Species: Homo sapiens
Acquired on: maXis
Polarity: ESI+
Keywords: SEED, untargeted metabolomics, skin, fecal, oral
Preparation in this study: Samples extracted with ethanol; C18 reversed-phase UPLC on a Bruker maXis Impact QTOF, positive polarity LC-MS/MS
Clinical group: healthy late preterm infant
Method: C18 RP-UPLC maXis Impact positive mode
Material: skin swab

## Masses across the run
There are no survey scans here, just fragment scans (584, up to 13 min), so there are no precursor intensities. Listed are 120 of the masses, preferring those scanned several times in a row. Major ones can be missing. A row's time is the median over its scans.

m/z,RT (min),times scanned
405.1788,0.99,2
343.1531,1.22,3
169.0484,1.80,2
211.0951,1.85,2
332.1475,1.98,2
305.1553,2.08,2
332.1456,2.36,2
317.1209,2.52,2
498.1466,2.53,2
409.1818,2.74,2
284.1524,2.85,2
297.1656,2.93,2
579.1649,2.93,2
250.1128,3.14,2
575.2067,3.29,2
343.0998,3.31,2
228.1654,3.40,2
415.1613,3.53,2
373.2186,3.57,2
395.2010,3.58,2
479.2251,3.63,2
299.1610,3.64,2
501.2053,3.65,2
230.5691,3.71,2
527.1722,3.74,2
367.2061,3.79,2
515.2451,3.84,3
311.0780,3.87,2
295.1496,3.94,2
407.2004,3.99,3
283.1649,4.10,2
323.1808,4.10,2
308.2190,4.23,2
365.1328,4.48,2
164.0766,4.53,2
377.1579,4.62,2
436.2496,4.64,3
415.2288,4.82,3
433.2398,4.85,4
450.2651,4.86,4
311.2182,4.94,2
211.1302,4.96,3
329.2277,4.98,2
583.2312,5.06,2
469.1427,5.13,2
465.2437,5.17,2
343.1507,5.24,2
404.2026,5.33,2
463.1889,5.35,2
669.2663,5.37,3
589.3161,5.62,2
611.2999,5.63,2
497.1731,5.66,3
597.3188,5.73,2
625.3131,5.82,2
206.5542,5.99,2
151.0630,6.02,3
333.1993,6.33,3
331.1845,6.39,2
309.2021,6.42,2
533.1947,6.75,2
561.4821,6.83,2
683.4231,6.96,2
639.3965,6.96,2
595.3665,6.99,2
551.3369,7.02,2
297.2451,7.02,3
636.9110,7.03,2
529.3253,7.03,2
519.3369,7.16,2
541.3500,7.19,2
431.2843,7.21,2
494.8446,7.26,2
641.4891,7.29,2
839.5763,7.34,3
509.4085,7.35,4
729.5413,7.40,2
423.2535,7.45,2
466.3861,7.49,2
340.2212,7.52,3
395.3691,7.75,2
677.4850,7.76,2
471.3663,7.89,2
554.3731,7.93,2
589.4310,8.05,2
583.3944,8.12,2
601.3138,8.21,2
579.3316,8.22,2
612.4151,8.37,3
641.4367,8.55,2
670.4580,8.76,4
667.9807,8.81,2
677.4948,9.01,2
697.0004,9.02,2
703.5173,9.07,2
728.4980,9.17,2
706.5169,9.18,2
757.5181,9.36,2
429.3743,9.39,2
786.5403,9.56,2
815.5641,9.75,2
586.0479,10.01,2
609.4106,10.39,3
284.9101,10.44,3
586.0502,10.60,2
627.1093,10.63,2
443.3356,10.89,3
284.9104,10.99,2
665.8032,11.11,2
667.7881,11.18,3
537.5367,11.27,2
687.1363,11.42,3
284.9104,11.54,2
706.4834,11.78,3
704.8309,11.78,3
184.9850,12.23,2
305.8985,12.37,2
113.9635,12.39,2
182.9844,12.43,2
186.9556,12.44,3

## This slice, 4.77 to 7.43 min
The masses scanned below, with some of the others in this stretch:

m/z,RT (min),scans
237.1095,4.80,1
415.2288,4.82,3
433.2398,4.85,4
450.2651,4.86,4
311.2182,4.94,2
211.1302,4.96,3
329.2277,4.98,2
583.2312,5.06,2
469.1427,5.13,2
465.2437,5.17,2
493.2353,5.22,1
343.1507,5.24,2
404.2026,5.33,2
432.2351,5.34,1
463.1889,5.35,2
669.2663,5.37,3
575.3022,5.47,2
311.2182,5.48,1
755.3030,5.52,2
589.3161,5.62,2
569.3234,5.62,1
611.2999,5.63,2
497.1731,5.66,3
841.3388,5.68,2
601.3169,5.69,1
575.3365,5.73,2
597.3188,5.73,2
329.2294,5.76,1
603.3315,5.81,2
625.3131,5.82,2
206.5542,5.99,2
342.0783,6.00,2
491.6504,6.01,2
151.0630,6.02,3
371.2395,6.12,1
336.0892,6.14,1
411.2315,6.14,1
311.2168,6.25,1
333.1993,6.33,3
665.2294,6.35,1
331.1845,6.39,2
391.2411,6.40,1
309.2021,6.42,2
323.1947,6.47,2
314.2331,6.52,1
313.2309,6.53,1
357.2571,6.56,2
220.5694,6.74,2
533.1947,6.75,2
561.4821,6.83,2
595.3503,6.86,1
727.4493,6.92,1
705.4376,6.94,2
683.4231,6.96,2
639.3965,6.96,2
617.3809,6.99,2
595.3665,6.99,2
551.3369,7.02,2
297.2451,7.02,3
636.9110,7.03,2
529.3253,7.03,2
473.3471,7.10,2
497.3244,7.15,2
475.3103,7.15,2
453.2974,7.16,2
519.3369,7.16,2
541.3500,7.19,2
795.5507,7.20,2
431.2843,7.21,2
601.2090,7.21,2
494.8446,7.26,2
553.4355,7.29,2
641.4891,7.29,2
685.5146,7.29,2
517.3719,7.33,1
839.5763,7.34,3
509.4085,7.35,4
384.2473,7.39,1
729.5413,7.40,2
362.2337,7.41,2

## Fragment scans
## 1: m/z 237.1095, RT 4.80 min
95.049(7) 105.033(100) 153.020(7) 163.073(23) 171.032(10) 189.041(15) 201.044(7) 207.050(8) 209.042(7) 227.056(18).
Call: Ion C13H17O4+, likely [M+H]+ of C13H16O4; structure open. This scan alone may not settle the call. (p = 0.81).
Annotated peaks:
- 95.049 C6H7O+
- 105.033 C7H5O+
- 153.020 C7H5O4+

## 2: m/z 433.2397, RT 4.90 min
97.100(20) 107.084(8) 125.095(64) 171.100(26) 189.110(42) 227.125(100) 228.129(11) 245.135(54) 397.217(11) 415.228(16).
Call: Ion formula probably C21H37O9+. This scan alone may not settle the call. Some main peaks are unassigned, so the spectrum may be mixed.

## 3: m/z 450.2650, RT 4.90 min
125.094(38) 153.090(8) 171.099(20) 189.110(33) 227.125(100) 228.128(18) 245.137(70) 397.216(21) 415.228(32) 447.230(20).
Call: The ion is C21H40NO9+. This scan alone may not settle the call. Some main peaks are unassigned, so the spectrum may be mixed.

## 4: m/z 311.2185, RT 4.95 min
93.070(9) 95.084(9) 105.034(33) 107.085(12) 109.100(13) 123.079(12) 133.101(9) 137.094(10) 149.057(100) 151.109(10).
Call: The ion is C18H31O4+. This scan alone may not settle the call. Some main peaks are unassigned, so the spectrum may be mixed.

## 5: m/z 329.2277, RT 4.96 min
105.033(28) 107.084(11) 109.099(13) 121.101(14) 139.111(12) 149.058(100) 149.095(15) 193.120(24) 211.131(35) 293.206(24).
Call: Neutral losses: 2 H2O to 293.206. No formula scored well. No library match.

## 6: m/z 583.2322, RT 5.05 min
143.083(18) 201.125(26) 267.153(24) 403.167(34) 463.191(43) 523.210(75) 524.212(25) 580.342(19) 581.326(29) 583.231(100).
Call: Ion formula probably C26H40NaO13+.

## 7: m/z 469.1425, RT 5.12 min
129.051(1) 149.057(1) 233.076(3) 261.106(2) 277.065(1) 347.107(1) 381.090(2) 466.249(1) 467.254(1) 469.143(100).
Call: Ion C23H26NaO9+, likely [M+Na]+ of C23H26O9; structure open. This scan alone may not settle the call. (p = 0.73).
Possible structures for C23H26O9 [M+Na]+ (probability):
- 16% O=C(OCCOCCOC(=O)c1ccccc1C(=O)OCCOCCO)c1ccccc1 (in silico)
- 84% not listed
Annotated peaks:
- 129.051 C4H10NaO3+
- 149.057 C7H10NaO2+
- 233.076 C11H14NaO4+
- 347.107 C16H20NaO7+
- 469.143 precursor

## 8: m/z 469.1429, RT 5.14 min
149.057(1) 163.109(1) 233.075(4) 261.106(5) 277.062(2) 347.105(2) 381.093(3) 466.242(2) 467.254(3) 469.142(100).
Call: Ion formula probably C23H26NaO9+. This scan alone may not settle the call.

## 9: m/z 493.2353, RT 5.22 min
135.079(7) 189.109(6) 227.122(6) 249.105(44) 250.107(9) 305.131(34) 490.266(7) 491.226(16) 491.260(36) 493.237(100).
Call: Ion formula probably C24H38NaO9+. This scan alone may not settle the call.

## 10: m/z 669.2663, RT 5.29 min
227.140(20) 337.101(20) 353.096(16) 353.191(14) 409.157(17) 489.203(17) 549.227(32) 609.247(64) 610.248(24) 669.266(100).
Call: Ion formula probably C30H46NaO15+. This scan alone may not settle the call. (p = 0.67).
Annotated peaks:
- 227.140 C14H20NaO+
- 409.157 C13H29O14+
- 489.203 C22H33O12+
- 549.227 C26H38NaO11+
- 609.247 C28H42NaO13+

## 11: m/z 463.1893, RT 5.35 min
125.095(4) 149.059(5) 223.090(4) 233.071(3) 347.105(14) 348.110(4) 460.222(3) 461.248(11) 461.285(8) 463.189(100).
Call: Ion formula probably C22H32NaO9+. This scan alone may not settle the call.

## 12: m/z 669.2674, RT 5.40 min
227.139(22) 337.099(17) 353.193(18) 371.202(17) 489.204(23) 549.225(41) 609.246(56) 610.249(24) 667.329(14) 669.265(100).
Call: Neutral losses: C2H4O2 to 609.246, C6H12O6 to 489.204. No formula scored well. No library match.

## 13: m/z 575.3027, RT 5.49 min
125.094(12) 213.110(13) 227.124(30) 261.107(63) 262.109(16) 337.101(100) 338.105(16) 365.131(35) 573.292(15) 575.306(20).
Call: Ion formula probably C28H47O12+. This scan alone may not settle the call. Some main peaks are unassigned, so the spectrum may be mixed.

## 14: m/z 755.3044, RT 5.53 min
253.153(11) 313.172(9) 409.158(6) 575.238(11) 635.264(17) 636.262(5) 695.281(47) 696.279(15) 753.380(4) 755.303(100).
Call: Neutral losses: C2H4O2 to 695.281, C6H12O6 to 575.238. No formula scored well. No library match.

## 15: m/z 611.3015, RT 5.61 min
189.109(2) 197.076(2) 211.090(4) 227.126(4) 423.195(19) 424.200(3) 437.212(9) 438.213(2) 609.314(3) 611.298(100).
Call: Ion formula probably C29H48NaO12+.
Annotated peaks:
- 423.195 C20H32NaO8+
- 437.212 C21H34NaO8+
- 611.298 precursor

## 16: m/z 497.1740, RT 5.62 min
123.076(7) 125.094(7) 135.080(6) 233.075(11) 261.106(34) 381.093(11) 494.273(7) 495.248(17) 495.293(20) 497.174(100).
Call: Ion formula probably C25H30NaO9+. This scan alone may not settle the call.

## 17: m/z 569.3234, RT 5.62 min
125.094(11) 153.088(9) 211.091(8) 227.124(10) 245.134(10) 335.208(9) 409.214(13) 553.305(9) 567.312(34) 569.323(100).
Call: No formula scored well. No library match.

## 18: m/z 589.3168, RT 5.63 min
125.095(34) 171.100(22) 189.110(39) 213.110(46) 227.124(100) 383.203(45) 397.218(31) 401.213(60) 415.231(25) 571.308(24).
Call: Ion formula probably C29H49O12+. This ion alone may not settle the call. Some main peaks are unassigned, so the spectrum may be mixed.

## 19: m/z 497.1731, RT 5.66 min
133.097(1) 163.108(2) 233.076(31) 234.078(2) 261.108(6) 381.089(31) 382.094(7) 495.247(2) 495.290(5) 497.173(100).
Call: Ion formula probably C25H30NaO9+. This scan alone may not settle the call.

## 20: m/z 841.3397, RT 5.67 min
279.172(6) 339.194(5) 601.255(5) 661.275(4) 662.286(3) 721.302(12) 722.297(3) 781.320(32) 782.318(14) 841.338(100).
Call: Neutral losses: C2H4O2 to 781.320, C6H12O6 to 661.275. No formula scored well. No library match.

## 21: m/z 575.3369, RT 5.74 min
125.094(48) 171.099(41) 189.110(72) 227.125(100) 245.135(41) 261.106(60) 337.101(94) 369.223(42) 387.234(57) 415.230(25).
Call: Ion formula probably C29H51O11+. Some main peaks are unassigned, so the spectrum may be mixed.

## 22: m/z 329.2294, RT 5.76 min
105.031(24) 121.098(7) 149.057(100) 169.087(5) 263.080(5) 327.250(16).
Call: Ion formula probably C18H33O5+. This ion alone may not settle the call. Some main peaks are unassigned, so the spectrum may be mixed.

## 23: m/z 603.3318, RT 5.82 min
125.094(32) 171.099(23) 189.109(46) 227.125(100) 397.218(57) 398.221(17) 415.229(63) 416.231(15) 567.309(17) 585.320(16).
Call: Ion formula probably C30H51O12+. This ion alone may not settle the call. Some main peaks are unassigned, so the spectrum may be mixed.

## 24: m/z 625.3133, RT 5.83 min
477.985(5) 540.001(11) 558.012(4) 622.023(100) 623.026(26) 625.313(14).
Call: Ion formula probably C30H50NaO12+. This scan alone may not settle the call. Some main peaks are unassigned, so the spectrum may be mixed.

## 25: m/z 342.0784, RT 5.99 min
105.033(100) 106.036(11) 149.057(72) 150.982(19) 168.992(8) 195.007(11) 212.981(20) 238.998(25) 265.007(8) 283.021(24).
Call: Ranked ion formulas (unconfirmed): C10H20N3O6S2+ 0.10. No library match.

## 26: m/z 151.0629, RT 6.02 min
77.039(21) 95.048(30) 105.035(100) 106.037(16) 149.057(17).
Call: The ion is C6H7N4O+. This scan alone may not settle the call. Some main peaks are unassigned, so the spectrum may be mixed.

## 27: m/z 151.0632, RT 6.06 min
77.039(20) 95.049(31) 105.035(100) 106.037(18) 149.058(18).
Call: Ion formula probably C6H7N4O+. This scan alone may not settle the call. Some main peaks are unassigned, so the spectrum may be mixed.

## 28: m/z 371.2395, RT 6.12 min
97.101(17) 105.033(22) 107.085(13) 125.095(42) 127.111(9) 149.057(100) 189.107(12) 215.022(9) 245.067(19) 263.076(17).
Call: Low-mass fragments fit 97.101 C7H13+. No formula scored well. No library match.

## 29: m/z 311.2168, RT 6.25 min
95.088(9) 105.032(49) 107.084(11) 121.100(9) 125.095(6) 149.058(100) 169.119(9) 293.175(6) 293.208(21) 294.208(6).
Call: Neutral losses: H2O to 293.208. Low-mass fragments fit 95.088 C7H11+. No formula scored well. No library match.

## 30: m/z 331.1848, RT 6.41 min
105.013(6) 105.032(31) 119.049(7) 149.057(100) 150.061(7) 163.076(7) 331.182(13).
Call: Tentatively 2-(2-heptoxyethoxy)ethyl benzoate, CCCCCCCOCCOCCOC(=O)c1ccccc1 (C18H28O4, [M+Na]+). This scan alone may not settle the call. (p = 0.52).
Possible structures for C18H28O4 [M+Na]+ (probability):
- 52% 2-(2-heptoxyethoxy)ethyl benzoate, CCCCCCCOCCOCCOC(=O)c1ccccc1
- 48% not listed
Annotated peaks:
- 119.049 C8H7O+
- 149.057 C7H10NaO2+
- 163.076 C10H11O2+

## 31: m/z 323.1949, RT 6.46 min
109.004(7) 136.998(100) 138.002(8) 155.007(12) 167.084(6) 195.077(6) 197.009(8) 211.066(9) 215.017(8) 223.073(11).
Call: Ion formula probably C15H32O5P+. This scan alone may not settle the call. (p = 0.64).
Possible structures for C15H31O5P [M+H]+ (probability):
- 19% butyl 3-dibutoxyphosphorylpropanoate, CCCCOC(=O)CCP(=O)(OCCCC)OCCCC
- 4% butyl 2-dibutoxyphosphorylpropanoate, CCCCOC(=O)C(C)P(=O)(OCCCC)OCCCC
- 77% not listed
Annotated peaks:
- 109.004 C2H6O3P+
- 136.998 C3H6O4P+
- 195.077 C7H16O4P+
- 223.073 C8H16O5P+

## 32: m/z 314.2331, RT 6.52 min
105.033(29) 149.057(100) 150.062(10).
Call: Ion formula probably C17H32NO4+. This spectrum alone may not be enough to confirm it. Some main peaks are unassigned, so the spectrum may be mixed.

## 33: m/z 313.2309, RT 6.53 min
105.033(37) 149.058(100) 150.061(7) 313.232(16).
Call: Ion formula probably C18H31O4+. The selected precursor is its M+2 isotope peak.

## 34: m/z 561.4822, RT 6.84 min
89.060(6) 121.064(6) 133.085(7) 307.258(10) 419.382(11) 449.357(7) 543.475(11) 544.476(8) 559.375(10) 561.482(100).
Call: The ion is C36H65O4+. This scan alone may not settle the call.

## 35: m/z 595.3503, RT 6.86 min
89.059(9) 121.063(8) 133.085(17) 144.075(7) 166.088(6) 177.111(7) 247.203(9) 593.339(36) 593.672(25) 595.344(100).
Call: Low-mass fragments fit 144.075 C5H10N3O2+, 89.059 C4H9O2+. No formula scored well. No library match.

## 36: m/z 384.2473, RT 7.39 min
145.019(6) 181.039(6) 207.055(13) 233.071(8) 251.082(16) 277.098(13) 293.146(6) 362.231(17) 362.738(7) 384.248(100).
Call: Reads as calcium adduct ion (CaC16H39N3O3Na+). (p = 0.54)

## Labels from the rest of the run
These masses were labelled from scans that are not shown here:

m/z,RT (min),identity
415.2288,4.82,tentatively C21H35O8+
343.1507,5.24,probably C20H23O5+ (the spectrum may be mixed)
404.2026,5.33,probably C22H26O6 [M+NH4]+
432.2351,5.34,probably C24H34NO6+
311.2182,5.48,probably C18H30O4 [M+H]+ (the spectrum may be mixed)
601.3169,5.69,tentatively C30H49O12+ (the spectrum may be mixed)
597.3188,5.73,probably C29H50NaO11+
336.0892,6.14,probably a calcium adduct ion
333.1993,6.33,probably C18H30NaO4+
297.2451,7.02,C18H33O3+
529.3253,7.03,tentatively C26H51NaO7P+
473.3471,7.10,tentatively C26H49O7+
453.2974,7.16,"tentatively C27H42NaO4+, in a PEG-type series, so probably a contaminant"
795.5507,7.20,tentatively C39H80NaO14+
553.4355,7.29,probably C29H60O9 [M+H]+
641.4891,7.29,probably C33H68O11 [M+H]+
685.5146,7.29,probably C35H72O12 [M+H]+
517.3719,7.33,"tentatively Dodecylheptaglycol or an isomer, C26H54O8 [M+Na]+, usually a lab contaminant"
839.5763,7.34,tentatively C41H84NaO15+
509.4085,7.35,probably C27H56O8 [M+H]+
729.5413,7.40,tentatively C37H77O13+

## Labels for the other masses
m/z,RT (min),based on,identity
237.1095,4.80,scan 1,probably C13H16O4 [M+H]+
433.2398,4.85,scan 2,tentatively C21H37O9+ (the spectrum may be mixed)
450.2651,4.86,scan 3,probably C21H40NO9+ (the spectrum may be mixed)
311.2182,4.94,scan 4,probably C18H31O4+ (the spectrum may be mixed)
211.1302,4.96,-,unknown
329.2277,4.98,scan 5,unknown
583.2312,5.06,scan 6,tentatively C26H40NaO13+
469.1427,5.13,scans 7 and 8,probably C23H26O9 [M+Na]+
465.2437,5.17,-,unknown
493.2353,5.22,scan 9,tentatively C24H38NaO9+
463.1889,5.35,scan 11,tentatively C22H32NaO9+
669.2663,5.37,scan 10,tentatively C30H46NaO15+
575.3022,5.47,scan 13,tentatively C28H47O12+ (the spectrum may be mixed)
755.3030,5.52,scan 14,unknown
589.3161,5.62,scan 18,tentatively C29H49O12+ (the spectrum may be mixed)
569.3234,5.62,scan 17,unknown
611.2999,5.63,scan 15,tentatively C29H48NaO12+
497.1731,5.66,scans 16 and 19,tentatively C25H30NaO9+
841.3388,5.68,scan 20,unknown
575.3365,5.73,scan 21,tentatively C29H51O11+ (the spectrum may be mixed)
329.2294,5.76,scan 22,tentatively C18H33O5+ (the spectrum may be mixed)
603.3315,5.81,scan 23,tentatively C30H51O12+ (the spectrum may be mixed)
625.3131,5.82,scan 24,tentatively C30H50NaO12+ (the spectrum may be mixed)
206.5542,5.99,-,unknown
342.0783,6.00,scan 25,unknown
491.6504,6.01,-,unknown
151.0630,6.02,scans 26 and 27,probably C6H7N4O+ (the spectrum may be mixed)
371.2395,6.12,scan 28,unknown
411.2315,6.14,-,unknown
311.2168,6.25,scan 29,unknown
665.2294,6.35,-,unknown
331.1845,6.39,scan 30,"tentatively 2-(2-heptoxyethoxy)ethyl benzoate, C18H28O4 [M+Na]+, usually a lab contaminant"
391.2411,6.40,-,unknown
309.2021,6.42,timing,"probably [M+H]+ of the molecule that gives 331.1845 (tentatively 2-(2-heptoxyethoxy)ethyl benzoate), usually a lab contaminant"
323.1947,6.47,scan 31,tentatively C15H32O5P+
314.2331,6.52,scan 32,tentatively C17H32NO4+ (the spectrum may be mixed)
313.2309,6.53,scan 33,perhaps an isotope peak of C18H31O4+
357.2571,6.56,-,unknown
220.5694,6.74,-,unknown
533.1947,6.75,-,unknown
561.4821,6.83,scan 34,probably C36H65O4+
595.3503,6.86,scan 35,unknown
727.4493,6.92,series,"probably an ethoxylated polymer, in a series with steps of C2H4O"
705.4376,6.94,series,"probably an ethoxylated polymer, in a series with steps of C2H4O"
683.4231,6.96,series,"probably an ethoxylated polymer, in a series with steps of C2H4O"
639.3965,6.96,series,"probably an ethoxylated polymer, in a series with steps of C2H4O"
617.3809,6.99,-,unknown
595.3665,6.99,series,"probably an ethoxylated polymer, in a series with steps of C2H4O"
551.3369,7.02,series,"probably an ethoxylated polymer, in a series with steps of C2H4O"
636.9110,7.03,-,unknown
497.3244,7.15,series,"probably an ethoxylated polymer, in a series with steps of C2H4O"
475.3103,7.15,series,"probably an ethoxylated polymer, in a series with steps of C2H4O"
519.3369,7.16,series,"probably an ethoxylated polymer, in a series with steps of C2H4O"
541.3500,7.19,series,"probably an ethoxylated polymer, in a series with steps of C2H4O"
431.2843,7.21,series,"probably an ethoxylated polymer, in a series with steps of C2H4O"
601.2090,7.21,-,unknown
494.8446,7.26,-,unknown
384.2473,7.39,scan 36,probably a calcium adduct ion
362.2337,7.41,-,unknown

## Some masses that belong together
- At 6.39 min, 2 masses probably come from one molecule, tentatively 2-(2-heptoxyethoxy)ethyl benzoate (C18H28O4), usually a lab contaminant: 331.1845 [M+Na]+ and 309.2021 [M+H]+.